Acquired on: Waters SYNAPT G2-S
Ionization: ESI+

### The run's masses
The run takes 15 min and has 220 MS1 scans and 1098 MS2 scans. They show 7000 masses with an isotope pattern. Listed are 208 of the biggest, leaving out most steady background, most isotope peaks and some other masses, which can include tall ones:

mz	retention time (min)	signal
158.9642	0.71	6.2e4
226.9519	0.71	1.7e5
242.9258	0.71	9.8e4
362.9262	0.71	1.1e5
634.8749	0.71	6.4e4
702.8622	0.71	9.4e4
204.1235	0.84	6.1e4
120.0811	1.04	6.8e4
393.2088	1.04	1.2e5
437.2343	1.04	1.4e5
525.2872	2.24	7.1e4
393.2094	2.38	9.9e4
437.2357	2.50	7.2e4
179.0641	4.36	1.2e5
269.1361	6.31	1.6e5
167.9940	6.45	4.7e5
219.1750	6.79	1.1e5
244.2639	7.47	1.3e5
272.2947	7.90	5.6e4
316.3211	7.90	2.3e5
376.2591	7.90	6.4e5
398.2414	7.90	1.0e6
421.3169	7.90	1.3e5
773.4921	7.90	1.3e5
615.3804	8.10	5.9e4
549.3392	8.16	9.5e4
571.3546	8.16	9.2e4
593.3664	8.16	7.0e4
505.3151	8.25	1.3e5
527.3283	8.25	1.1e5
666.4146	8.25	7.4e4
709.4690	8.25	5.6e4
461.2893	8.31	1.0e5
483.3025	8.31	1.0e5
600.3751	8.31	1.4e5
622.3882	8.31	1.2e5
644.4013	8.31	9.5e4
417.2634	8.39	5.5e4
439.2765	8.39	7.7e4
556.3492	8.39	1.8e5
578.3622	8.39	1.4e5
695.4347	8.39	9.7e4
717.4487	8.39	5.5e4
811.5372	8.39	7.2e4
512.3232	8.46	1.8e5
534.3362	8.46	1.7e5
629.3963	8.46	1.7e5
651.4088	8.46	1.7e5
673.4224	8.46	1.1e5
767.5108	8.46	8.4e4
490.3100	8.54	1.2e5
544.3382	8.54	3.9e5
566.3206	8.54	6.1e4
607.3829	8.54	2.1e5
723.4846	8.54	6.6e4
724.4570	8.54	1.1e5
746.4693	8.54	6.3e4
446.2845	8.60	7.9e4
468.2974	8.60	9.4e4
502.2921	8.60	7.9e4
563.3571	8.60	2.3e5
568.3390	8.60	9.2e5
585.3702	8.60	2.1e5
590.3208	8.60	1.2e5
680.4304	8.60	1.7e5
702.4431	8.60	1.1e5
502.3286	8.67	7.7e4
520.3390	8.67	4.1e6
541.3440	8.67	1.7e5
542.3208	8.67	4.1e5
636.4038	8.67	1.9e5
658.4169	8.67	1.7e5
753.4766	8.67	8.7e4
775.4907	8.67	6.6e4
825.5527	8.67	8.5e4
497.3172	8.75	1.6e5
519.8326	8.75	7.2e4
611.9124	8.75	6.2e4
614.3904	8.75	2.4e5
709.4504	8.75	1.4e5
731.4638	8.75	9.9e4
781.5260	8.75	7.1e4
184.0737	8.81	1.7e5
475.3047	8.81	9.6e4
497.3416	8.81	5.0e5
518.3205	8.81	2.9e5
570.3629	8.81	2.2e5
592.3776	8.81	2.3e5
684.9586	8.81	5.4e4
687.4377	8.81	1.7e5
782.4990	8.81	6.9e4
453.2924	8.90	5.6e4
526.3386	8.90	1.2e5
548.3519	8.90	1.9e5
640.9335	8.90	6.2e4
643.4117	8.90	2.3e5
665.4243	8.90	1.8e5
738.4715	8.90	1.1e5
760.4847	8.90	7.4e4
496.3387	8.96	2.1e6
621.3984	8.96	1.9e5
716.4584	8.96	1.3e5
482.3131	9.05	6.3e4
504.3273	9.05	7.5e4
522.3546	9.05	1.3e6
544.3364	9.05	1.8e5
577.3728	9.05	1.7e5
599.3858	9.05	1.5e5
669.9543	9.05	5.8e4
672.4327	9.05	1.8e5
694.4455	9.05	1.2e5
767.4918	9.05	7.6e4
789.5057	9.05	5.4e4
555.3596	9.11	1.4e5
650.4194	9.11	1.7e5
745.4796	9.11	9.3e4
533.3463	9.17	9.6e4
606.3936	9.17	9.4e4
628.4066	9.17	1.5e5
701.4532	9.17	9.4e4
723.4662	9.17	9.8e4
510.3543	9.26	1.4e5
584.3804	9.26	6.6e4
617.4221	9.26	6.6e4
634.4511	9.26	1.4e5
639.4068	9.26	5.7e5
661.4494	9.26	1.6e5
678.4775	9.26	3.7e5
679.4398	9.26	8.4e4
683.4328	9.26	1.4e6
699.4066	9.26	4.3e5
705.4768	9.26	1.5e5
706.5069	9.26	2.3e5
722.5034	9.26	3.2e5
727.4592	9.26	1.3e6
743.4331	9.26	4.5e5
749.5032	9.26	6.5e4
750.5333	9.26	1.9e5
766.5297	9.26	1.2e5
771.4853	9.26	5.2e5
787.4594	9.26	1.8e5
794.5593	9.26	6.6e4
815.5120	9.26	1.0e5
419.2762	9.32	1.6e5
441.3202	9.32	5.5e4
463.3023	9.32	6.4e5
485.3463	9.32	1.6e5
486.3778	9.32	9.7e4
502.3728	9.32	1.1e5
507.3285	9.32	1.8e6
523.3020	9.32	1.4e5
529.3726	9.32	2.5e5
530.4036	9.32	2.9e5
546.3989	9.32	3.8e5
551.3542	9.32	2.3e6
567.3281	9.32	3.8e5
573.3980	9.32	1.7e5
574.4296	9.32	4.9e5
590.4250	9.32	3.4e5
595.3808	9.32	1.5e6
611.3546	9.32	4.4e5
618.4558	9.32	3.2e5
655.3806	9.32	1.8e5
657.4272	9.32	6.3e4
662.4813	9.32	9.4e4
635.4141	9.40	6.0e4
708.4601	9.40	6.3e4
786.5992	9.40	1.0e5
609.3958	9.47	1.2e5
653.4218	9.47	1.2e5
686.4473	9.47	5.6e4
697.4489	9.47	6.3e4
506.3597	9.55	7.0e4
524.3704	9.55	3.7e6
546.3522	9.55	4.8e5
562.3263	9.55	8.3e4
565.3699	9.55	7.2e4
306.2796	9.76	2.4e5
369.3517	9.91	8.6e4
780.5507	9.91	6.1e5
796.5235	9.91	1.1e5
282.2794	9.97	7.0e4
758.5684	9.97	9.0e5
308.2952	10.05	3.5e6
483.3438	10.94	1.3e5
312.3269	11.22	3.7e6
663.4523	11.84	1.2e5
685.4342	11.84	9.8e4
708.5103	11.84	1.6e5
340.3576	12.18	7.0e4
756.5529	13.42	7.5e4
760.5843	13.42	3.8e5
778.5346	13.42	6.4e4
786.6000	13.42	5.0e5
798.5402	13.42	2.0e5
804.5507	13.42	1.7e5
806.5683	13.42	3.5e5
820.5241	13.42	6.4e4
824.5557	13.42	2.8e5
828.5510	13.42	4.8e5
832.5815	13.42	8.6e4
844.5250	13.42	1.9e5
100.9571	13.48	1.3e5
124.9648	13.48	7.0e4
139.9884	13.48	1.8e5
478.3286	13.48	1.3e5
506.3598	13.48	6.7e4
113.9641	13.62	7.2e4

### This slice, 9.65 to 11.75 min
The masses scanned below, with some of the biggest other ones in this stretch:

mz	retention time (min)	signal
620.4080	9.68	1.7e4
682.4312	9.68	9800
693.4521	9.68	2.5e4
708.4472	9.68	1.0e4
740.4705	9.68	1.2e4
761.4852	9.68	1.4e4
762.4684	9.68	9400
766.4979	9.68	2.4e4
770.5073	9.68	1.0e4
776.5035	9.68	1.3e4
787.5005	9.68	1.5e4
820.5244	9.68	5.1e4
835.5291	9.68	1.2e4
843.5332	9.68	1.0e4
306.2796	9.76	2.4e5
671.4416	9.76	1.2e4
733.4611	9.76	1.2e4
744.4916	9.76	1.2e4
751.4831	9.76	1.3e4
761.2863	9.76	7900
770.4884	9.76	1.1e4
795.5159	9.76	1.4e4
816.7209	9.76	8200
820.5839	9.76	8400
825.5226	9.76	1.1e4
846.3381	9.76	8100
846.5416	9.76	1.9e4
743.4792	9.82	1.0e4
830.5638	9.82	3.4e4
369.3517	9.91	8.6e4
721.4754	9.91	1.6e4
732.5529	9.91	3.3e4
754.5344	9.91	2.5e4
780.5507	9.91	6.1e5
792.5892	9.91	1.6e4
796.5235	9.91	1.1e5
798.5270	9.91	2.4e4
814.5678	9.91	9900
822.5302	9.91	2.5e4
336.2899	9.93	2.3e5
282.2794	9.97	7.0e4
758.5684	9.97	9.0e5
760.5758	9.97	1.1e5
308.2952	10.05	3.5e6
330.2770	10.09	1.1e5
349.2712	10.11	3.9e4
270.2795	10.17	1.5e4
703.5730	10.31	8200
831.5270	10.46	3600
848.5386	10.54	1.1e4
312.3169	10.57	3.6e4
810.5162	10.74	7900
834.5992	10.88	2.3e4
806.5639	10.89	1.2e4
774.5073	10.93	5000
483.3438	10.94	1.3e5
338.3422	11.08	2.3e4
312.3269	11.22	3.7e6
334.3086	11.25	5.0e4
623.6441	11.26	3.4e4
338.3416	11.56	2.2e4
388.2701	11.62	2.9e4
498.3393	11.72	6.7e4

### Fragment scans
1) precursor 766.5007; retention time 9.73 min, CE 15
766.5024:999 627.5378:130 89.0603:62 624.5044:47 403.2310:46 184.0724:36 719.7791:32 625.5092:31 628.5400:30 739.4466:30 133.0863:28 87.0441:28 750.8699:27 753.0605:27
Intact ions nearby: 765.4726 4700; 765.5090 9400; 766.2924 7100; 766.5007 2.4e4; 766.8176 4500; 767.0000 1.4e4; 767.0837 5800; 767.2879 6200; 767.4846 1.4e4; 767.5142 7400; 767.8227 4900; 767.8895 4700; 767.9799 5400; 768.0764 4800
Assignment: No formula scored well. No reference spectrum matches. The spectrum may be mixed.

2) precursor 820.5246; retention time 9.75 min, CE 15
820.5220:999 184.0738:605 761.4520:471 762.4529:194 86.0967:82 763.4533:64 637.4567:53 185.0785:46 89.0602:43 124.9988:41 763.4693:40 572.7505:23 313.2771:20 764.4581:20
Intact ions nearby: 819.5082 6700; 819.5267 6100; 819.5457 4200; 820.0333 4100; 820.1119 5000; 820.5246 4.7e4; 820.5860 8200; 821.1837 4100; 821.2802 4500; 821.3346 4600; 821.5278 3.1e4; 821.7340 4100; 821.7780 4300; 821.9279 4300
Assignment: Best ion formula, uncertain: C42H81KNNaO8P+. This ion alone may not settle the call. The spectrum may be mixed.
Assigned peaks:
- 86.0967: C5H12N+
- 761.4520: C39H72KNaO8P+ (C3H9N lost)
- 763.4693: C39H74KNaO8P+ (C3H7N lost)
- 820.5220: C42H81KNNaO8P+ precursor

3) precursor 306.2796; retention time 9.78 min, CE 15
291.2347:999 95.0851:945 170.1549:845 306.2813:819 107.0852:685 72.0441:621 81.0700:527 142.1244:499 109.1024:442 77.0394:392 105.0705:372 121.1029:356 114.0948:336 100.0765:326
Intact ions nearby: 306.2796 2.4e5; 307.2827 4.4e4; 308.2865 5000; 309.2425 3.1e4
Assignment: Ion formula C20H36NO+; adduct and structure open. This scan alone may not settle the call.
Assigned peaks:
- 72.0441: C3H6NO+
- 77.0394: C6H5+
- 81.0700: C6H9+
- 95.0851: C7H11+
- 100.0765: C5H10NO+
- 105.0705: C8H9+
- 107.0852: C8H11+
- 109.1024: C8H13+
- 170.1549: C10H20NO+
- 306.2813: C20H36NO+ precursor

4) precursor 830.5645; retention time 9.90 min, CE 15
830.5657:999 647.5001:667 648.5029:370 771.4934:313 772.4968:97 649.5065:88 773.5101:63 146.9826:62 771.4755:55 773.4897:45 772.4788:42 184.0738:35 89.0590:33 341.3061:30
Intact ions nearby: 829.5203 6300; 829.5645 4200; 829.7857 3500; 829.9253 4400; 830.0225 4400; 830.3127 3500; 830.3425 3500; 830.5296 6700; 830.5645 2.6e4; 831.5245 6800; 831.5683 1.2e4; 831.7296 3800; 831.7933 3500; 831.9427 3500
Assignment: Probably PC 38:5, C46H82NO8P, as [M+Na]+. This scan alone may not settle the call. The spectrum may be mixed.
Assigned peaks:
- 146.9826: C2H5NaO4P+
- 341.3061: C21H41O3+
- 771.4934: C43H73NaO8P+ (C3H9N lost)
- 773.5101: C43H75NaO8P+ (C3H7N lost)
- 830.5657: C46H82NNaO8P+ precursor

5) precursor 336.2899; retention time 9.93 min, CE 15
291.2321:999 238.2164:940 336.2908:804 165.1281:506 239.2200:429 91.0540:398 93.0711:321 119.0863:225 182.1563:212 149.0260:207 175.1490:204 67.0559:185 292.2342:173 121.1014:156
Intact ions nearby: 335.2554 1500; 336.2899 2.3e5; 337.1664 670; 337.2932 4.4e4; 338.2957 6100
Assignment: Best ion formula, uncertain: C21H38NO2+. This scan alone may not settle the call.
Assigned peaks:
- 91.0540: C7H7+
- 93.0711: C7H9+
- 119.0863: C9H11+
- 121.1014: C9H13+
- 165.1281: C11H17O+
- 175.1490: C13H19+
- 238.2164: C15H28NO+ (C6H10O lost)
- 291.2321: C19H31O2+ (C2H7N lost)
- 336.2908: C21H38NO2+ precursor

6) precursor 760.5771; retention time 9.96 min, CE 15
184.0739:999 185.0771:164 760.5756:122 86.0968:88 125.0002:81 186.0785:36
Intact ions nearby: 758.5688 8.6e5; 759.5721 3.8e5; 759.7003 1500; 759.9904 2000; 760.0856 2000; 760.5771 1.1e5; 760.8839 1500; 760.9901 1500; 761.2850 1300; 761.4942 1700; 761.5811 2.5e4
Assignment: C42H83NO8P+; most likely C42H82NO8P as [M+H]+. No structure assigned. Likely class: Glycerophospholipids. This scan alone may not settle the call.
Assigned peaks:
- 86.0968: C5H12N+
- 125.0002: C2H6O4P+
- 184.0739: C5H15NO4P+

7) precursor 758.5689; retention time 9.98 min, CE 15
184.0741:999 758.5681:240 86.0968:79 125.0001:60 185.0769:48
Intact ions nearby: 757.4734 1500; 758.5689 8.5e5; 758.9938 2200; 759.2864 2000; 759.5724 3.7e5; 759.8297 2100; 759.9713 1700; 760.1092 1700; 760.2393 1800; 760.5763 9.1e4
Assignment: [M+H]+ of PC 34:2, C42H80NO8P.
Assigned peaks:
- 86.0968: C5H12N+
- 125.0001: C2H6O4P+
- 184.0741: C5H15NO4P+
- 758.5681: C42H81NO8P+ precursor

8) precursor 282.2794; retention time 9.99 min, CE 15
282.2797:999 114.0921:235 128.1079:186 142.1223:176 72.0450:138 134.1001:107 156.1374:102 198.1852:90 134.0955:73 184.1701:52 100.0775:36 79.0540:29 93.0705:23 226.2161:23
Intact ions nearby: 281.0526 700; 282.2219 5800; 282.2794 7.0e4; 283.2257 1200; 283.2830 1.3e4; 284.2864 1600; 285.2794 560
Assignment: Best ion formula, uncertain: C18H36NO+.
Assigned peaks:
- 72.0450: C3H6NO+
- 79.0540: C6H7+
- 93.0705: C7H9+
- 114.0921: C6H12NO+
- 128.1079: C7H14NO+
- 142.1223: C8H16NO+
- 156.1374: C9H18NO+
- 184.1701: C11H22NO+ (C7H14 lost)
- 198.1852: C12H24NO+ (C6H12 lost)
- 226.2161: C14H28NO+ (C4H8 lost)
- 282.2797: C18H36NO+ precursor

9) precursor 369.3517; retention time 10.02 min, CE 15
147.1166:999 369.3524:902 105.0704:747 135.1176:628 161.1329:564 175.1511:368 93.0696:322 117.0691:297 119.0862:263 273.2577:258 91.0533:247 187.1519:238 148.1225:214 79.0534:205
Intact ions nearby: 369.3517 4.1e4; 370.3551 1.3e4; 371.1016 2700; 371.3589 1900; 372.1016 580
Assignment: Best ion formula, uncertain: C27H45+.
Assigned peaks:
- 79.0534: C6H7+
- 91.0533: C7H7+
- 93.0696: C7H9+
- 105.0704: C8H9+
- 117.0691: C9H9+
- 119.0862: C9H11+
- 135.1176: C10H15+
- 147.1166: C11H15+
- 161.1329: C12H17+
- 273.2577: C20H33+ (C7H12 lost)
- 369.3524: C27H45+ precursor

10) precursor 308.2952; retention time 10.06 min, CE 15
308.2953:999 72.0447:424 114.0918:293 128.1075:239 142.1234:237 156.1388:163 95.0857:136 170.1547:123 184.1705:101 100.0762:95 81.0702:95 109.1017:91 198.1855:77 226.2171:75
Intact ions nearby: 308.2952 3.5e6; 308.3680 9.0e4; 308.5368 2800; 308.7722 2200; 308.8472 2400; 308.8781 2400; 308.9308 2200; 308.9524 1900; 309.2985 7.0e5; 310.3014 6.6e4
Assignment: Tentatively the lipid FA 18:2 amide of dimethylamine (C20H37NO, [M+H]+).
Assigned peaks:
- 72.0447: C3H6NO+
- 81.0702: C6H9+
- 95.0857: C7H11+
- 100.0762: C5H10NO+
- 109.1017: C8H13+
- 114.0918: C6H12NO+
- 128.1075: C7H14NO+
- 142.1234: C8H16NO+
- 156.1388: C9H18NO+
- 170.1547: C10H20NO+
- 184.1705: C11H22NO+
- 198.1855: C12H24NO+
- 226.2171: C14H28NO+ (C6H10 lost)
- 308.2953: C20H38NO+ precursor

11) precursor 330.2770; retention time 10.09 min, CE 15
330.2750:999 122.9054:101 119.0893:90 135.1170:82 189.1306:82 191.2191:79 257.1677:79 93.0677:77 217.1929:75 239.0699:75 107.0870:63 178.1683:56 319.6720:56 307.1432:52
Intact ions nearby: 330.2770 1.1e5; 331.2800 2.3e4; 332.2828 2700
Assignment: Ion formula C20H37NNaO+; adduct and structure open. This ion alone may not settle the call.

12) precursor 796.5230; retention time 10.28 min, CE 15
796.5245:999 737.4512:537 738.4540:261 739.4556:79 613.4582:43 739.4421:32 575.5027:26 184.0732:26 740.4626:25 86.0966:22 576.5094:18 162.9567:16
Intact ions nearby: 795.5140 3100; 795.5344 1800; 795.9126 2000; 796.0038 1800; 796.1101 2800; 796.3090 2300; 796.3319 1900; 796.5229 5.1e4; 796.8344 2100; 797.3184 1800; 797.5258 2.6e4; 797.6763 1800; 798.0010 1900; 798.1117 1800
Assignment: This mass peaks at the same time as that of scan 7, and together they fit one molecule, C42H80NO8P, as [M+H]+ there and [M+K]+ here. Probably PC 34:2, C42H80NO8P, as [M+K]+. This ion alone may not settle the call.
Assigned peaks:
- 86.0966: C5H12N+
- 575.5027: C37H67O4+
- 737.4512: C39H71KO8P+ (C3H9N lost)
- 740.4626: C38H72KNO8P+ (C4H8 lost)
- 796.5245: C42H80KNO8P+ precursor

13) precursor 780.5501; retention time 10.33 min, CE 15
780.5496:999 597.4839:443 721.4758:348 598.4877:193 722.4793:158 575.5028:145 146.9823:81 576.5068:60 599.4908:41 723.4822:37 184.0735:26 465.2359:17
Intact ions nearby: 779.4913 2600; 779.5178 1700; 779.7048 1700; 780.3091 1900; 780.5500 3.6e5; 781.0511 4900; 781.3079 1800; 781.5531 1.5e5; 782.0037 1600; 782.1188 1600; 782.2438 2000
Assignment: This mass peaks at the same time as that of scan 7, and the two masses fit one molecule, C42H80NO8P, as [M+H]+ there and [M+Na]+ here. Tentatively the lipid PC 34:2 (C42H80NO8P, [M+Na]+).
Assigned peaks:
- 146.9823: C2H5NaO4P+
- 721.4758: C39H71NaO8P+ (C3H9N lost)
- 780.5496: C42H80NNaO8P+ precursor

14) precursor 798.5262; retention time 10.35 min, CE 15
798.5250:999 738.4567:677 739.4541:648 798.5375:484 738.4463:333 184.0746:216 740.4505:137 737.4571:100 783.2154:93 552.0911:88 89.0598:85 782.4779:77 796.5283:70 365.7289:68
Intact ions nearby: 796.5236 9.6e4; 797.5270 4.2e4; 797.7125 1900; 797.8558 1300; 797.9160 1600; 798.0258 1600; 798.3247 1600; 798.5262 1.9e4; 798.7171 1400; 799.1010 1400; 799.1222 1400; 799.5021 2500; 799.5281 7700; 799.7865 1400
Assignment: This mass peaks at the same time as that of scan 6, and the two masses fit one molecule, C42H82NO8P, as [M+H]+ there and [M+K]+ here. From this scan alone: Neutral losses: C3H9N to 739.4541. No formula scored well. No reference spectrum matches. The spectrum may be mixed.

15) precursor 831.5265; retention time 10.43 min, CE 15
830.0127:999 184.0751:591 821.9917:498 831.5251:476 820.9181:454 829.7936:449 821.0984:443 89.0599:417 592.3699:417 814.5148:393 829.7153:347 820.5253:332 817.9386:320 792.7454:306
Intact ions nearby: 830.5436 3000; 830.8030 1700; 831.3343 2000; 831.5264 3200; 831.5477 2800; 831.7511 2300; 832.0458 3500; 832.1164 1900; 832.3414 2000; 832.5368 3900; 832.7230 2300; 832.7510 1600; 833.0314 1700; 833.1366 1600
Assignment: No formula scored well. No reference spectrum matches. The spectrum may be mixed.

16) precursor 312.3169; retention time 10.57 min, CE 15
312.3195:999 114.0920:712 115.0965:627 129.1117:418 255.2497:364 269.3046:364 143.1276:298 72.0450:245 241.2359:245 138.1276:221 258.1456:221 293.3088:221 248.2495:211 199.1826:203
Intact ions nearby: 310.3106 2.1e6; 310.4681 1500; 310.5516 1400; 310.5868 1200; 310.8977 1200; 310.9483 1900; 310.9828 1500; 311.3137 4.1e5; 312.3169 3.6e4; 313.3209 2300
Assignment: No formula scored well. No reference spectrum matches.

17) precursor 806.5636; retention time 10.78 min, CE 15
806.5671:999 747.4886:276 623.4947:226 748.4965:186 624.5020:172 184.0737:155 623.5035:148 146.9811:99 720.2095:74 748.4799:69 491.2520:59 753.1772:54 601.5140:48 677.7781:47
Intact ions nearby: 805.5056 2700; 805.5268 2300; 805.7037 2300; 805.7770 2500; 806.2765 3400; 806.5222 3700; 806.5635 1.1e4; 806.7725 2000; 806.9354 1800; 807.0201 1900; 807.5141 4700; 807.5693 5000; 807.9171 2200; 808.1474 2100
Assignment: Best ion formula, uncertain: C46H81NO8P+. The spectrum may be mixed.

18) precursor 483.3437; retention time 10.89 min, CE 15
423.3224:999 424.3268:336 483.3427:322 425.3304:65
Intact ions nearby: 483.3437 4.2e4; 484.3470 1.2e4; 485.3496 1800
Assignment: C29H48NaO4+; most likely C29H48O4 as [M+Na]+. No structure assigned. Likely class: Steroids and steroid derivatives.
Candidates for C29H48O4 [M+Na]+, with the chance of each:
- CC(=O)OC1CCC2(C)C3CCC4(C)C(C(C)CCCC(C)C)CCC4C3CC(=O)C2(O)C1 (16%)
- CC(=O)OC1CC2C3CCC(C(C)C=CCC(C)C)C3(C)CCC2C2(C)CCC(O)CC12O (in silico) (3%)
- something else (81%)
Assigned peaks:
- 423.3224: C27H44NaO2+ (C2H4O2 lost)
- 483.3427: C29H48NaO4+ precursor

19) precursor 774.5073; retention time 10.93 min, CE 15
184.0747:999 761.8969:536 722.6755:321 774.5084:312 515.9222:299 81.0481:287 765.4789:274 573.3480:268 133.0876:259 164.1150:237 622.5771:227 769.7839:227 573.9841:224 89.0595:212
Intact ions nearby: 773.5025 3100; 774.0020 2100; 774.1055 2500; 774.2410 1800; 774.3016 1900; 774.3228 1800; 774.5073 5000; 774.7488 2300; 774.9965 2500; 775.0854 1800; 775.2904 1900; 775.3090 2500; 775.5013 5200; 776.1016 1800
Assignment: Best ion formula, uncertain: C44H73NO8P+. The spectrum may be mixed.

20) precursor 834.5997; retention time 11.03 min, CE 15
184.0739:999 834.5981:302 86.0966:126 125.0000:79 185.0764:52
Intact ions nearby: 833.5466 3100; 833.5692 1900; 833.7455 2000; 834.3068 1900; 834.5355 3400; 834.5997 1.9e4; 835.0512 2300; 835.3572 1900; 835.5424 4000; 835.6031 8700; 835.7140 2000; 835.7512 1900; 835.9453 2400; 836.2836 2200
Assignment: Probably PC 40:6, C48H84NO8P, as [M+H]+. This scan alone may not settle the call. The spectrum may be mixed.
Assigned peaks:
- 86.0966: C5H12N+
- 125.0000: C2H6O4P+
- 184.0739: C5H15NO4P+
- 834.5981: C48H85NO8P+ precursor

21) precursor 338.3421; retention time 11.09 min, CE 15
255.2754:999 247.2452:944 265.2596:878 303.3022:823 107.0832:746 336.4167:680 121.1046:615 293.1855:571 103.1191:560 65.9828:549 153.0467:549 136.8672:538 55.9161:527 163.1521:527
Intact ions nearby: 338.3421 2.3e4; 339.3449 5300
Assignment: Ion formula C22H44NO+; adduct and structure open. This scan alone may not settle the call. Some main peaks are unassigned, so the spectrum may be mixed.

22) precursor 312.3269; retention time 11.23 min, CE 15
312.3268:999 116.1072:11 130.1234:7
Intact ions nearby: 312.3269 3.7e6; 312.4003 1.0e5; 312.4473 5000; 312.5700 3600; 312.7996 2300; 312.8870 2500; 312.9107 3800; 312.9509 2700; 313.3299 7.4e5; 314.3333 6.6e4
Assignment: C20H42NO+; most likely C20H41NO as [M+H]+. No structure assigned. Likely class: Fatty Acyls. This scan alone may not settle the call.
Candidates for C20H41NO [M+H]+, with the chance of each:
- N,N-dimethyloctadecanamide, CCCCCCCCCCCCCCCCCC(=O)N(C)C (30%)
- something else (70%)
Assigned peaks:
- 116.1072: C6H14NO+
- 130.1234: C7H16NO+
- 312.3268: C20H42NO+ precursor

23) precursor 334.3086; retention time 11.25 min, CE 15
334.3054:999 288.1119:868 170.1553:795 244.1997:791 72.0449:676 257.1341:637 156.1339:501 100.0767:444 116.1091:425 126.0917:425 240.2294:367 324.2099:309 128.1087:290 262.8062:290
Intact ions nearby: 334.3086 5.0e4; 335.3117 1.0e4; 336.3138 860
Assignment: Best ion formula, uncertain: C20H41NNaO+. This ion alone may not settle the call. Some main peaks are unassigned, so the spectrum may be mixed.

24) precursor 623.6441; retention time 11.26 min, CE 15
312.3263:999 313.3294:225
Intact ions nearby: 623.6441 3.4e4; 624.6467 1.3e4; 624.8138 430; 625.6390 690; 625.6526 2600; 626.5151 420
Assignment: Best ion formula, uncertain: C40H83N2O2+.
Assigned peaks:
- 312.3263: C20H42NO+

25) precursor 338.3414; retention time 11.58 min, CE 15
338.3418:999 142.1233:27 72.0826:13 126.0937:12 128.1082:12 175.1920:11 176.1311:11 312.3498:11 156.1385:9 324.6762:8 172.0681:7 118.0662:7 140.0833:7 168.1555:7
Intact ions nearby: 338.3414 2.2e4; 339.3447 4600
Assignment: Best ion formula, uncertain: C22H44NO+.

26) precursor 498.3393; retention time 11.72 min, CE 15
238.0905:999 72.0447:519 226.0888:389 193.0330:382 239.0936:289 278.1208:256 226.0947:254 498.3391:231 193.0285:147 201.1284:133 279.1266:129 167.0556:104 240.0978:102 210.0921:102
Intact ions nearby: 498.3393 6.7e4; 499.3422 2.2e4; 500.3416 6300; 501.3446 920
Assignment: Best ion formula, uncertain: C31H48NO2S+.
Assigned peaks:
- 72.0447: C3H6NO+
- 193.0330: C10H9O2S+
- 201.1284: C14H17O+
- 210.0921: C14H12NO+
- 226.0888: C11H16NO2S+
- 238.0905: C12H16NO2S+
- 278.1208: C15H20NO2S+
- 498.3391: C31H48NO2S+ precursor

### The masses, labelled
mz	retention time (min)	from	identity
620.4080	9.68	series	likely an ethoxylated polymer, one of a series with steps of C2H4O
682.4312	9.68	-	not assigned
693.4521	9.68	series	likely an ethoxylated polymer, one of a series with steps of C2H4O
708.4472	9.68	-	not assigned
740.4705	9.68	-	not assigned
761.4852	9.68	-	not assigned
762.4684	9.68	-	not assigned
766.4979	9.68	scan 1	not assigned
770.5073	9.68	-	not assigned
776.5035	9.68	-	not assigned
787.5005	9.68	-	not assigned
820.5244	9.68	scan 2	tentatively C42H81KNNaO8P+ (the spectrum may be mixed)
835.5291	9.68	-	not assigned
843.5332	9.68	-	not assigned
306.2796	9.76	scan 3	probably C20H36NO+
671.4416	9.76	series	likely an ethoxylated polymer, one of a series with steps of C2H4O
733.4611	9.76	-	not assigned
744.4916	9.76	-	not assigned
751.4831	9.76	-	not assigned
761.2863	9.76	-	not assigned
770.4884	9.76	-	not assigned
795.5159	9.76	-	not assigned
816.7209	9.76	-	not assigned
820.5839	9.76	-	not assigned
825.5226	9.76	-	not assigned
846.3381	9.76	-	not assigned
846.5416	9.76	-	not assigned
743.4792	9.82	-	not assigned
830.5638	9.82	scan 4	likely PC 38:5, C46H82NO8P [M+Na]+ (the spectrum may be mixed)
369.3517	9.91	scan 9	tentatively C27H45+
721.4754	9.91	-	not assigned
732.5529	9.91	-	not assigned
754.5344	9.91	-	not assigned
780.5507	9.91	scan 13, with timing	probably [M+Na]+ of the molecule that gives 758.5684 (PC 34:2)
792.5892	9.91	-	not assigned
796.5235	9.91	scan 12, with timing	probably [M+K]+ of the molecule that gives 758.5684 (PC 34:2)
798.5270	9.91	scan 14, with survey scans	probably an isotope peak of 796.5235
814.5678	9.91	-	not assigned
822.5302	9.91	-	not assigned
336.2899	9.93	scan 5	tentatively C21H38NO2+
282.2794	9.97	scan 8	tentatively C18H36NO+
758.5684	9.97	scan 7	PC 34:2, C42H80NO8P [M+H]+
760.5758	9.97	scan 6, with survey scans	probably an isotope peak of 758.5684, and not the ion that its scan alone suggests
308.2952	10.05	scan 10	tentatively FA 18:2 amide of dimethylamine, C20H37NO [M+H]+
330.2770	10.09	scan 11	probably C20H37NNaO+
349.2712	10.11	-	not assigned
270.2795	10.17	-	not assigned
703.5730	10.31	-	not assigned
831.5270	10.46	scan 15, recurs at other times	not assigned (perhaps background, or a peak's tail)
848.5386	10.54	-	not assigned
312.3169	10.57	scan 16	not assigned
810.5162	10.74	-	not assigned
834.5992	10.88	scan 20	likely PC 40:6, C48H84NO8P [M+H]+ (the spectrum may be mixed)
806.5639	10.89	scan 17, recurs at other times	tentatively C46H81NO8P+ (the spectrum may be mixed) (perhaps background, or a peak's tail)
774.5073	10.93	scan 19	tentatively C44H73NO8P+ (the spectrum may be mixed)
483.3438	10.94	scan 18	probably C29H48O4 [M+Na]+
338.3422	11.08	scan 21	probably C22H44NO+ (the spectrum may be mixed)
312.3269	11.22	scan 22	probably C20H41NO [M+H]+
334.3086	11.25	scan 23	tentatively C20H41NNaO+ (the spectrum may be mixed)
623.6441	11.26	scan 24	tentatively C40H83N2O2+
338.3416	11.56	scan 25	tentatively C22H44NO+
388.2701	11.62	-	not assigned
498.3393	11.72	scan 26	tentatively C31H48NO2S+

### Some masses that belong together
- At 9.97 min, 3 masses probably come from one molecule, PC 34:2 (C42H80NO8P): 758.5684 [M+H]+, 780.5507 [M+Na]+ and 796.5235 [M+K]+.